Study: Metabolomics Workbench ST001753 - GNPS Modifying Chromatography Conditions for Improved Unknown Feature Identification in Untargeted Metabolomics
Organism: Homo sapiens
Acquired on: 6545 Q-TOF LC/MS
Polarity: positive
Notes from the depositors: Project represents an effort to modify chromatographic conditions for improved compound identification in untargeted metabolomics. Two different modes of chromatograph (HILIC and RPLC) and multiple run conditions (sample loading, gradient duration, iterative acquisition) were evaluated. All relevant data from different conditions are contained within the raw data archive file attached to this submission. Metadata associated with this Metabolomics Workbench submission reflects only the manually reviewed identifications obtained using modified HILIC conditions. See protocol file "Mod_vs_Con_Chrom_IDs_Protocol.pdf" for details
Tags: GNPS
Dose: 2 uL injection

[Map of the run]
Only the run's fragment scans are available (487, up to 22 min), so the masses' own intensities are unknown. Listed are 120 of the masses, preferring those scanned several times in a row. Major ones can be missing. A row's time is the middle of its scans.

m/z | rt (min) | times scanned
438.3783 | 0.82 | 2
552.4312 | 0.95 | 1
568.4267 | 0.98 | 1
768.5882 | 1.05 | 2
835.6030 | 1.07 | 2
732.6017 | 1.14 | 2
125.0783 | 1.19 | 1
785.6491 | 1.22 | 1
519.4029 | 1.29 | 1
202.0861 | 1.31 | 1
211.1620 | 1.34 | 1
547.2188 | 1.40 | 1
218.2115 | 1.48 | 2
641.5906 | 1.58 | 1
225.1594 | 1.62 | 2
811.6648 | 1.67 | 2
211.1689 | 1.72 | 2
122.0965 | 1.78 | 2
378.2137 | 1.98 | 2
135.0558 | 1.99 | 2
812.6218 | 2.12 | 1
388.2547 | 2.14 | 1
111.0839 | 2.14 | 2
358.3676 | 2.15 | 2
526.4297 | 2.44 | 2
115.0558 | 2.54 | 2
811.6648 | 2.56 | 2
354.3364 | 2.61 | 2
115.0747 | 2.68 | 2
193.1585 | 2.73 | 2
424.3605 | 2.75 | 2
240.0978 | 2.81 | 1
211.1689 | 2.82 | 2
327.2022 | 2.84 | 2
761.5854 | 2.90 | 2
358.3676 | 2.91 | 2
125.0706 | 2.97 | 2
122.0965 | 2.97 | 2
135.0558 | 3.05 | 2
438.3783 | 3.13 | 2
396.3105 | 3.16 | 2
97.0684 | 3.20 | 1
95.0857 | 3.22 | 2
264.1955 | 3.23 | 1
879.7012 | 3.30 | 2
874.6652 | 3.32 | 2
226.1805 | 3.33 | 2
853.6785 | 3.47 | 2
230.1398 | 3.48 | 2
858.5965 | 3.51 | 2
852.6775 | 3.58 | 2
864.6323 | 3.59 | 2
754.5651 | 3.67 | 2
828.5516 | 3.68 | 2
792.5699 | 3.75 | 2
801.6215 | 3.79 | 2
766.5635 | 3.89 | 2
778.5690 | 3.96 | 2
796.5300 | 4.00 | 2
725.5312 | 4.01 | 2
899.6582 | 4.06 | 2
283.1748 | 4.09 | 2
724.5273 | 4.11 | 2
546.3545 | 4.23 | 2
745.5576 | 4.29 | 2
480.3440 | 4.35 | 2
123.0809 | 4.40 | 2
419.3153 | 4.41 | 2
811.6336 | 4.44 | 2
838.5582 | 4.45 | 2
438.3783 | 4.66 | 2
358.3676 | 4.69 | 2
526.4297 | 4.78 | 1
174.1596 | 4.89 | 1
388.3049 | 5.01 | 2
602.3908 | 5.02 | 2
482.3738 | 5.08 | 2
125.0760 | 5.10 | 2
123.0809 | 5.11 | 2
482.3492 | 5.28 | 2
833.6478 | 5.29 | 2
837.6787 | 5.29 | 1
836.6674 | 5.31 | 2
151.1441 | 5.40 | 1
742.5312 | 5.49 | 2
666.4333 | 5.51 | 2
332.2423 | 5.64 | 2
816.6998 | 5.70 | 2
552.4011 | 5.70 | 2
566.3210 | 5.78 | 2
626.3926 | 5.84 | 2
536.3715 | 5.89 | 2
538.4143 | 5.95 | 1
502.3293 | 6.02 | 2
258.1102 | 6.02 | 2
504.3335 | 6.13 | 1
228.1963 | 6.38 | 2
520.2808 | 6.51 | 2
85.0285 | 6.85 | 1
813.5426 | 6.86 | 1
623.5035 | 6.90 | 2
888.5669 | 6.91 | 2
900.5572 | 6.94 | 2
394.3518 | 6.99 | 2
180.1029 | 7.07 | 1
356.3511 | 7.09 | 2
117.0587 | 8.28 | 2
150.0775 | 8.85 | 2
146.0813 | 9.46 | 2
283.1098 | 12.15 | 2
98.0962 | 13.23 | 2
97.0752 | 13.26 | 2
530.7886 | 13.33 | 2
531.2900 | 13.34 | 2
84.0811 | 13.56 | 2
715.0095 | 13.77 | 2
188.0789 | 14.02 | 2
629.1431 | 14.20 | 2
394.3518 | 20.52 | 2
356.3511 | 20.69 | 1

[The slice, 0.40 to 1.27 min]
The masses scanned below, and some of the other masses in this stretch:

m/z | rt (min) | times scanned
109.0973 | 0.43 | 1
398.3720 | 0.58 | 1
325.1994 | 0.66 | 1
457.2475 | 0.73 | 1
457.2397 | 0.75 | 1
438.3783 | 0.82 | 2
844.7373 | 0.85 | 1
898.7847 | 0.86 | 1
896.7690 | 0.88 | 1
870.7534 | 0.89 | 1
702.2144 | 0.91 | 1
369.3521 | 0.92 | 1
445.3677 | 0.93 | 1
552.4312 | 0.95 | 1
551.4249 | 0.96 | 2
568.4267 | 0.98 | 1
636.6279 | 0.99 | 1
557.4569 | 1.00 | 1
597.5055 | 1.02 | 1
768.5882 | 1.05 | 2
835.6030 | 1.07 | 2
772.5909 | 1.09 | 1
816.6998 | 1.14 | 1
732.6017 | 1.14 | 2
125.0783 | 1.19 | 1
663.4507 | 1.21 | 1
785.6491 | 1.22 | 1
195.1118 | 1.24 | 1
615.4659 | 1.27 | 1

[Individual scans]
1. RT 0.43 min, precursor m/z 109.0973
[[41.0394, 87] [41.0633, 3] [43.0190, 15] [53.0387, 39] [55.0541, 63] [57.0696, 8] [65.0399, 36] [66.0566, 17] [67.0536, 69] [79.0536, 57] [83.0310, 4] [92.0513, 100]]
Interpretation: The ion at 55.0541 would be the monomer if this is a proton-bound dimer. Fragments with one fitting formula: 57.0696 C4H9+.

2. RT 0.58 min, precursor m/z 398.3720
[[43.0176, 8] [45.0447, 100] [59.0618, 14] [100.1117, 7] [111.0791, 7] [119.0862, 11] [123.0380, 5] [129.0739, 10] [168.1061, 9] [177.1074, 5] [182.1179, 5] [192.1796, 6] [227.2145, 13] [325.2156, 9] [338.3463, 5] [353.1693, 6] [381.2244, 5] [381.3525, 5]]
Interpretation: Fragments with one fitting formula: 119.0862 C9H11+, 100.1117 C6H14N+, 43.0176 C2H3O+.

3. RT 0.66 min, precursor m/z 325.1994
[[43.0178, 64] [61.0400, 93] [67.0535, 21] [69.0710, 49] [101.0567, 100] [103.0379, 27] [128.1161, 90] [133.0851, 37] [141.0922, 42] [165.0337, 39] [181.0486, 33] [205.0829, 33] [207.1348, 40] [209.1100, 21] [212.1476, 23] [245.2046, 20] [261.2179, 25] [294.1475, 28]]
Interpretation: Fragments with one fitting formula: 103.0379 C4H7O3+, 69.0710 C5H9+, 43.0178 C2H3O+.

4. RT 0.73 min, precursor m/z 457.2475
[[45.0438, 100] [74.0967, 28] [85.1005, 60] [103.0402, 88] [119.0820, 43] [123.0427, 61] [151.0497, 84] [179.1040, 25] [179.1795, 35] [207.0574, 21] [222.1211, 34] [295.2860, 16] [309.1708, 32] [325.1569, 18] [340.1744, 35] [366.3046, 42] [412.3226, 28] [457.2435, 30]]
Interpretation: Fragments with one fitting formula: 85.1005 C6H13+, 74.0967 C4H12N+.

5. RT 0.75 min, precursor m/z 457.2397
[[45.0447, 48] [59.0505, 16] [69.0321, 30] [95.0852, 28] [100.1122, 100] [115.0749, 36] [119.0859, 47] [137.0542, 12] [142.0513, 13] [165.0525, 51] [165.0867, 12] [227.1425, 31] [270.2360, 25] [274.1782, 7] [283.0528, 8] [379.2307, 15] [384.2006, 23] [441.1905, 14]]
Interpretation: Fragments with one fitting formula: 119.0859 C9H11+, 100.1122 C6H14N+, 95.0852 C7H11+.

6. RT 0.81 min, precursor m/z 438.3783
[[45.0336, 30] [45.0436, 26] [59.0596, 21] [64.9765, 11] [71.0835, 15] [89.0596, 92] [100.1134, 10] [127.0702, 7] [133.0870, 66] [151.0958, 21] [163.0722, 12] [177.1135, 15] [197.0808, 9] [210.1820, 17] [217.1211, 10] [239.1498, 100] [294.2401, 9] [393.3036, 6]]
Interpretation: [M+NH4]+ of C23H48O6; a weak lead is 2-[2-[2-[2-(2-tridecoxyethoxy)ethoxy]ethoxy]ethoxy]ethanol, CCCCCCCCCCCCCOCCOCCOCCOCCOCCO or something close to it. Confidence 0.51. Likely class: Organooxygen compounds.
Peak formulas, by exact mass:
- 45.0336 C2H5O+
- 151.0958 C6H15O4+
- 239.1498 C10H23O6+ loss of C13H29N
Ranked candidates for C23H48O6 [M+NH4]+:
- 2-[2-[2-[2-(2-tridecoxyethoxy)ethoxy]ethoxy]ethoxy]ethanol, CCCCCCCCCCCCCOCCOCCOCCOCCOCCO, p=0.18
- CCCCCCCCCCCC(C)OCCOCCOCCOCCOCCO (in silico), p=0.05
- none of these, p=0.77

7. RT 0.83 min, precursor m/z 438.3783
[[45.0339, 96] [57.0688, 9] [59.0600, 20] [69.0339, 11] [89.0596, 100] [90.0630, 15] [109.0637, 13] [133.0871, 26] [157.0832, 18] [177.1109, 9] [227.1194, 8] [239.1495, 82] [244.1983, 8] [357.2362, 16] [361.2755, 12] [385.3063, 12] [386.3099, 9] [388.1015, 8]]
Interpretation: [M+NH4]+ of C23H48O6; a weak lead is 2-[2-[2-[2-(2-tridecoxyethoxy)ethoxy]ethoxy]ethoxy]ethanol, CCCCCCCCCCCCCOCCOCCOCCOCCOCCO or something close to it. Confidence 0.51. Likely class: Organooxygen compounds. A better scan would help confirm this.
Peak formulas, by exact mass:
- 45.0339 C2H5O+
- 57.0688 C4H9+
- 69.0339 C4H5O+
- 109.0637 C7H9O+
- 239.1495 C10H23O6+ loss of C13H29N
Ranked candidates for C23H48O6 [M+NH4]+:
- 2-[2-[2-[2-(2-tridecoxyethoxy)ethoxy]ethoxy]ethoxy]ethanol, CCCCCCCCCCCCCOCCOCCOCCOCCOCCO, p=0.25
- CCCCCCCCCCCC(C)OCCOCCOCCOCCOCCO (in silico), p=0.04
- none of these, p=0.71

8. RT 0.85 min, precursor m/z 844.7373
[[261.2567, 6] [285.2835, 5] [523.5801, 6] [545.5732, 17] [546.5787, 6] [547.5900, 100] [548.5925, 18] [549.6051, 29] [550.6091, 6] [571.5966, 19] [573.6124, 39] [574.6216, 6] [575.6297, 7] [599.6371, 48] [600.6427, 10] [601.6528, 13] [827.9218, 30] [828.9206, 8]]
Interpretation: Tentative composition C53H98NO6+.

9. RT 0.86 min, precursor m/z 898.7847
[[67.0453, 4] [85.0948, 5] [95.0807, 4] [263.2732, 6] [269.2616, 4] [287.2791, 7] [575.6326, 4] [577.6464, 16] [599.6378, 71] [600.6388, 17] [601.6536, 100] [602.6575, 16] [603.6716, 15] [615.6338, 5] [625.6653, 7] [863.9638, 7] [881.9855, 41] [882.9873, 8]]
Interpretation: Tentative composition C57H102NO6+. What was isolated is the M+2 isotope of that ion. Confidence 0.79.

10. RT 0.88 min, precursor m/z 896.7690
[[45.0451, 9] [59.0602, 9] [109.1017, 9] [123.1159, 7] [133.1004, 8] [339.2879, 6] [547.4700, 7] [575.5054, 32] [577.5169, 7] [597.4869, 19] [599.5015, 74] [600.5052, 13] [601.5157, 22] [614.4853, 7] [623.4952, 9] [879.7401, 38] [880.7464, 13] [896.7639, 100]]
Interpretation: Ion formula C57H102NO6+; adduct and structure open. Confidence 1.00. Likely class: Glycerolipids.
Peak formulas, by exact mass:
- 109.1017 C8H13+
- 123.1159 C9H15+
- 133.1004 C10H13+
- 339.2879 C21H39O3+
- 547.4700 C35H63O4+
- 577.5169 C37H69O4+
- 597.4869 C39H65O4+
- 599.5015 C39H67O4+
- 601.5157 C39H69O4+
- 879.7401 C57H99O6+ loss of NH3
- 896.7639 C57H102NO6+ (precursor)

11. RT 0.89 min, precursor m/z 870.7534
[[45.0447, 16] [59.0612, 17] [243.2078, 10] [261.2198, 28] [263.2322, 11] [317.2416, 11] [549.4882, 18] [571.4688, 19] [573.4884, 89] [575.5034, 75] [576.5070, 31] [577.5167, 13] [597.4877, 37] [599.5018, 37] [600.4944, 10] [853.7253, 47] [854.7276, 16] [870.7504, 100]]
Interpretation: triacylglycerol; TG 52:5; C55H96O6; [M+NH4]+.
Peak formulas, by exact mass:
- 261.2198 C18H29O+
- 549.4882 C35H65O4+
- 571.4688 C37H63O4+
- 573.4884 C37H65O4+
- 575.5034 C37H67O4+
- 577.5167 C37H69O4+
- 597.4877 C39H65O4+
- 599.5018 C39H67O4+
- 600.4944 C38H66NO4+
- 853.7253 C55H97O6+ loss of NH3
- 870.7504 C55H100NO6+ (precursor)

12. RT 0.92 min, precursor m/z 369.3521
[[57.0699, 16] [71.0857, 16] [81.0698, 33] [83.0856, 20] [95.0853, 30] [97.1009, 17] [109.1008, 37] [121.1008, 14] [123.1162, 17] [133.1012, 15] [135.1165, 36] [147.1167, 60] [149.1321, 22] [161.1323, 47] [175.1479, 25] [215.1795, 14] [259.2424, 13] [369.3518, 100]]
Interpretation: Ion formula C27H45+; adduct and structure open. Confidence 1.00. Likely class: Steroids and steroid derivatives.
Peak formulas, by exact mass:
- 57.0699 C4H9+
- 71.0857 C5H11+
- 81.0698 C6H9+
- 83.0856 C6H11+
- 95.0853 C7H11+
- 97.1009 C7H13+
- 109.1008 C8H13+
- 121.1008 C9H13+
- 123.1162 C9H15+
- 133.1012 C10H13+
- 135.1165 C10H15+
- 147.1167 C11H15+
- 149.1321 C11H17+
- 161.1323 C12H17+
- 175.1479 C13H19+ loss of C14H26
- 215.1795 C16H23+ loss of C11H22
- 259.2424 C19H31+ loss of C8H14
- 369.3518 C27H45+ (precursor)

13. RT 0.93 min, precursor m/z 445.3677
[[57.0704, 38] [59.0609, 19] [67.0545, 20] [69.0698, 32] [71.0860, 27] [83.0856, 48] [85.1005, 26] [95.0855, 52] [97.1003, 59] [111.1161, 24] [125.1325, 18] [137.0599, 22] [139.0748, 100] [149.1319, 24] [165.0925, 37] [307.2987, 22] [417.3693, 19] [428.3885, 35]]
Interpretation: Ion formula C29H49O3+; adduct and structure open. Confidence 0.98.
Peak formulas, by exact mass:
- 57.0704 C4H9+
- 67.0545 C5H7+
- 69.0698 C5H9+
- 71.0860 C5H11+
- 83.0856 C6H11+
- 85.1005 C6H13+
- 95.0855 C7H11+
- 97.1003 C7H13+
- 111.1161 C8H15+
- 125.1325 C9H17+
- 137.0599 C8H9O2+
- 139.0748 C8H11O2+
- 149.1319 C11H17+
- 307.2987 C21H39O+ loss of C8H10O2
- 417.3693 C28H49O2+ loss of CO

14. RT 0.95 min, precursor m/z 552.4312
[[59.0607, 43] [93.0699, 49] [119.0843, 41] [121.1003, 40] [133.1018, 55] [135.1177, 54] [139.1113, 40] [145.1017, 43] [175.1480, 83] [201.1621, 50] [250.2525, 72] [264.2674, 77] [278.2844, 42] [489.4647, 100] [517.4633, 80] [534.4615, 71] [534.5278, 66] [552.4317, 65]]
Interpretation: Fragments with one fitting formula: 145.1017 C11H13+, 135.1177 C10H15+, 133.1018 C10H13+, 93.0699 C7H9+, 59.0607 C2H7N2+.

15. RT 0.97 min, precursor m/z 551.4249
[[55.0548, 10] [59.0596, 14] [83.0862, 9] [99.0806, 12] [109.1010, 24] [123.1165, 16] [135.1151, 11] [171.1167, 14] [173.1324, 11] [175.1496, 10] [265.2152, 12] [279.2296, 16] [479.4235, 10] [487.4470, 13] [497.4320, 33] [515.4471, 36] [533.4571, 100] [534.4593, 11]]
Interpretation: Precursor loses HCl to 515.4471. Fragments with one fitting formula: 173.1324 C13H17+, 171.1167 C13H15+, 123.1165 C9H15+, 109.1010 C8H13+, 83.0862 C6H11+, 59.0596 C2H7N2+, 55.0548 C4H7+.

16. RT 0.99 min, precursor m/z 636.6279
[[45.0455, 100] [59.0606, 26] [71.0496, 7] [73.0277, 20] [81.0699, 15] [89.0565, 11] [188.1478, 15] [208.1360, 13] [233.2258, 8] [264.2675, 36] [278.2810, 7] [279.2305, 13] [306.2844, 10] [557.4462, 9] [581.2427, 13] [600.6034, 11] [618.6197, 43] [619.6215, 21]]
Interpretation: Tentative composition C41H82NO3+. Much of the strong signal is not assigned to this ion.

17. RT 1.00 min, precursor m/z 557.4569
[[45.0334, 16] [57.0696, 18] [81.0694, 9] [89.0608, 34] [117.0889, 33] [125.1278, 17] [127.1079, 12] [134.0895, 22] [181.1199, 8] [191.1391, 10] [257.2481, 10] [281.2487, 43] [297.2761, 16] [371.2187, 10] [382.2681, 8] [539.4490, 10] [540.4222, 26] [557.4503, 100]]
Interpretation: Fragments with one fitting formula: 81.0694 C6H9+, 57.0696 C4H9+, 45.0334 C2H5O+.

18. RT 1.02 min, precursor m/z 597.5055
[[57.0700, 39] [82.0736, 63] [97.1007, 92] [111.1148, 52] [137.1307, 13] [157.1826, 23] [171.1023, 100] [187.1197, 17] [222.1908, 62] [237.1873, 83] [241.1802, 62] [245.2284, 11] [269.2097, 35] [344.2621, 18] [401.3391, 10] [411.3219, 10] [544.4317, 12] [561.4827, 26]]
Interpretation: Precursor loses 2 H2O to 561.4827. Fragments with one fitting formula: 97.1007 C7H13+, 57.0700 C4H9+.

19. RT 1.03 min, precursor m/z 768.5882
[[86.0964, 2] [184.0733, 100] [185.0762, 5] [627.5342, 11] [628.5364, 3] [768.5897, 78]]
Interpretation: Lipid: PC O-36:4 (C44H82NO7P, [M+H]+).
Peak formulas, by exact mass:
- 184.0733 C5H15NO4P+
- 627.5342 C41H71O4+
- 768.5897 C44H83NO7P+ (precursor)

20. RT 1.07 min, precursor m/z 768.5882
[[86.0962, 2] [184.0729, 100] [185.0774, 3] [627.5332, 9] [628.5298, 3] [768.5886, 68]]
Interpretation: ether phosphatidylcholine; PC O-36:4; C44H82NO7P; [M+H]+.
Peak formulas, by exact mass:
- 184.0729 C5H15NO4P+
- 627.5332 C41H71O4+
- 768.5886 C44H83NO7P+ (precursor)

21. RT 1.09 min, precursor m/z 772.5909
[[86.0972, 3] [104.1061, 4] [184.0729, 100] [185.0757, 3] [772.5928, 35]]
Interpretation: Likely formula C43H82NO8P ([M+H]+, ion C43H83NO8P+). Confidence 0.99. Likely class: Glycerophospholipids.
Peak formulas, by exact mass:
- 104.1061 C5H14NO+
- 184.0729 C5H15NO4P+
- 772.5928 C43H83NO8P+ (precursor)

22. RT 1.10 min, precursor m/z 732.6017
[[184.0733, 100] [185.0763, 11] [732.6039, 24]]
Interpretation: Tentative composition C40H83N3O6P+. Confidence 0.82.
Peak formulas, by exact mass:
- 184.0733 C5H15NO4P+
- 732.6039 C40H83N3O6P+ (precursor)
Ranked candidates for C40H83N3O6P [M]+:
- CCCCCCCCCCCCCCCC(=O)NCC(COP(=O)(O)OCC[N+](C)(C)C)NC(=O)CCCCCCCCCCCCCCC, p=0.28
- none of these, p=0.72

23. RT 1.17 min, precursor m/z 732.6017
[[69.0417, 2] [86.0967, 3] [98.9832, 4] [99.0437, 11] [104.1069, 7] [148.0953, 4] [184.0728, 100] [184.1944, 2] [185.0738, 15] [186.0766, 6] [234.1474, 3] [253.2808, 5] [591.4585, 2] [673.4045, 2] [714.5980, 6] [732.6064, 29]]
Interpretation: Tentative composition C40H83N3O6P+. A better scan would help confirm this. Confidence 0.81.
Peak formulas, by exact mass:
- 99.0437 C5H7O2+
- 104.1069 C5H14NO+
- 732.6064 C40H83N3O6P+ (precursor)
Ranked candidates for C40H83N3O6P [M]+:
- CCCCCCCCCCCCCCCC(=O)NCC(COP(=O)(O)OCC[N+](C)(C)C)NC(=O)CCCCCCCCCCCCCCC, p=0.20
- none of these, p=0.80

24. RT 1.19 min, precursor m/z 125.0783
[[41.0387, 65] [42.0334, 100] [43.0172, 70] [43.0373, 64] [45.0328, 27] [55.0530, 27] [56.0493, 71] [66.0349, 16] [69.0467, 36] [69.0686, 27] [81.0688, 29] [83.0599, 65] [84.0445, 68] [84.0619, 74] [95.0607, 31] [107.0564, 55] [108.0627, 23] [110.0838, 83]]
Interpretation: Fragments with one fitting formula: 56.0493 C3H6N+, 42.0334 C2H4N+.

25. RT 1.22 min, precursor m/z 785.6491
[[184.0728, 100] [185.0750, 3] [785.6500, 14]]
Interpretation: Likely the lipid SM 40:2;O2 (C45H89N2O6P, [M+H]+). Confidence 0.89.
Peak formulas, by exact mass:
- 184.0728 C5H15NO4P+
- 785.6500 C45H90N2O6P+ (precursor)

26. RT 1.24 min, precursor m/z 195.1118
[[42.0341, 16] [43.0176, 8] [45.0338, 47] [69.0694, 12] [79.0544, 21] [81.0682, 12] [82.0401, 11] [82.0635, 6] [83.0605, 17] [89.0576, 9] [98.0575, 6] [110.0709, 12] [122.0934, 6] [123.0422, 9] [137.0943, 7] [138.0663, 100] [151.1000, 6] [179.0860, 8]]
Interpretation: Tentative composition C10H15N2O2+. The call may need more than this one scan. Confidence 0.59.
Peak formulas, by exact mass:
- 42.0341 C2H4N+ loss of C8H11NO2
- 43.0176 C2H3O+ loss of C8H12N2O
- 45.0338 C2H5O+ loss of C8H10N2O
- 69.0694 C5H9+ loss of C5H6N2O2
- 79.0544 C6H7+ loss of C4H8N2O2
- 83.0605 C4H7N2+ loss of C6H8O2
- 138.0663 C8H10O2+•
Ranked candidates for C10H14N2O2 [M+H]+:
- O=C1C2CCCN2C(=O)C2CCCN12, p=0.34
- none of these, p=0.66

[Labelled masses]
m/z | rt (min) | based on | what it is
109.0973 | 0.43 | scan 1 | not assigned
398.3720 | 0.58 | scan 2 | not assigned
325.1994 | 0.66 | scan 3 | not assigned
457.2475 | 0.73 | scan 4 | not assigned
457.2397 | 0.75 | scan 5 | not assigned
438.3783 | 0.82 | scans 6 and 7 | tentatively 2-[2-[2-[2-(2-tridecoxyethoxy)ethoxy]ethoxy]ethoxy]ethanol or an isomer, C23H48O6 [M+NH4]+, usually a lab contaminant
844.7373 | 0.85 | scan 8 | tentatively C53H98NO6+
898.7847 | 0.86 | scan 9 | perhaps an isotope peak of C57H102NO6+
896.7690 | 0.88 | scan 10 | C57H102NO6+
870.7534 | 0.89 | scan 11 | TG 52:5, C55H96O6 [M+NH4]+
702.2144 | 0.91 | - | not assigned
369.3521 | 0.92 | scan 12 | C27H45+
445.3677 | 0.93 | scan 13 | C29H49O3+
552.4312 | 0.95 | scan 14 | not assigned
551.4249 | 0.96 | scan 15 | not assigned
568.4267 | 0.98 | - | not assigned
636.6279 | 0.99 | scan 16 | tentatively C41H82NO3+ (the spectrum may be mixed)
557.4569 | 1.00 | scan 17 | not assigned
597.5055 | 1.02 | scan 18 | not assigned
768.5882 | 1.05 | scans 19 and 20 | PC O-36:4, C44H82NO7P [M+H]+
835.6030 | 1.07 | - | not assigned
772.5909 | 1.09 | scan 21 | probably C43H82NO8P [M+H]+
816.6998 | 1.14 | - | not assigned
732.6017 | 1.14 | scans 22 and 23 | tentatively C40H83N3O6P+
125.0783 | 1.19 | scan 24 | not assigned
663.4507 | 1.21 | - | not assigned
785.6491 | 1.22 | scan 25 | likely SM 40:2;O2, C45H89N2O6P [M+H]+
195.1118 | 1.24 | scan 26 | tentatively C10H15N2O2+
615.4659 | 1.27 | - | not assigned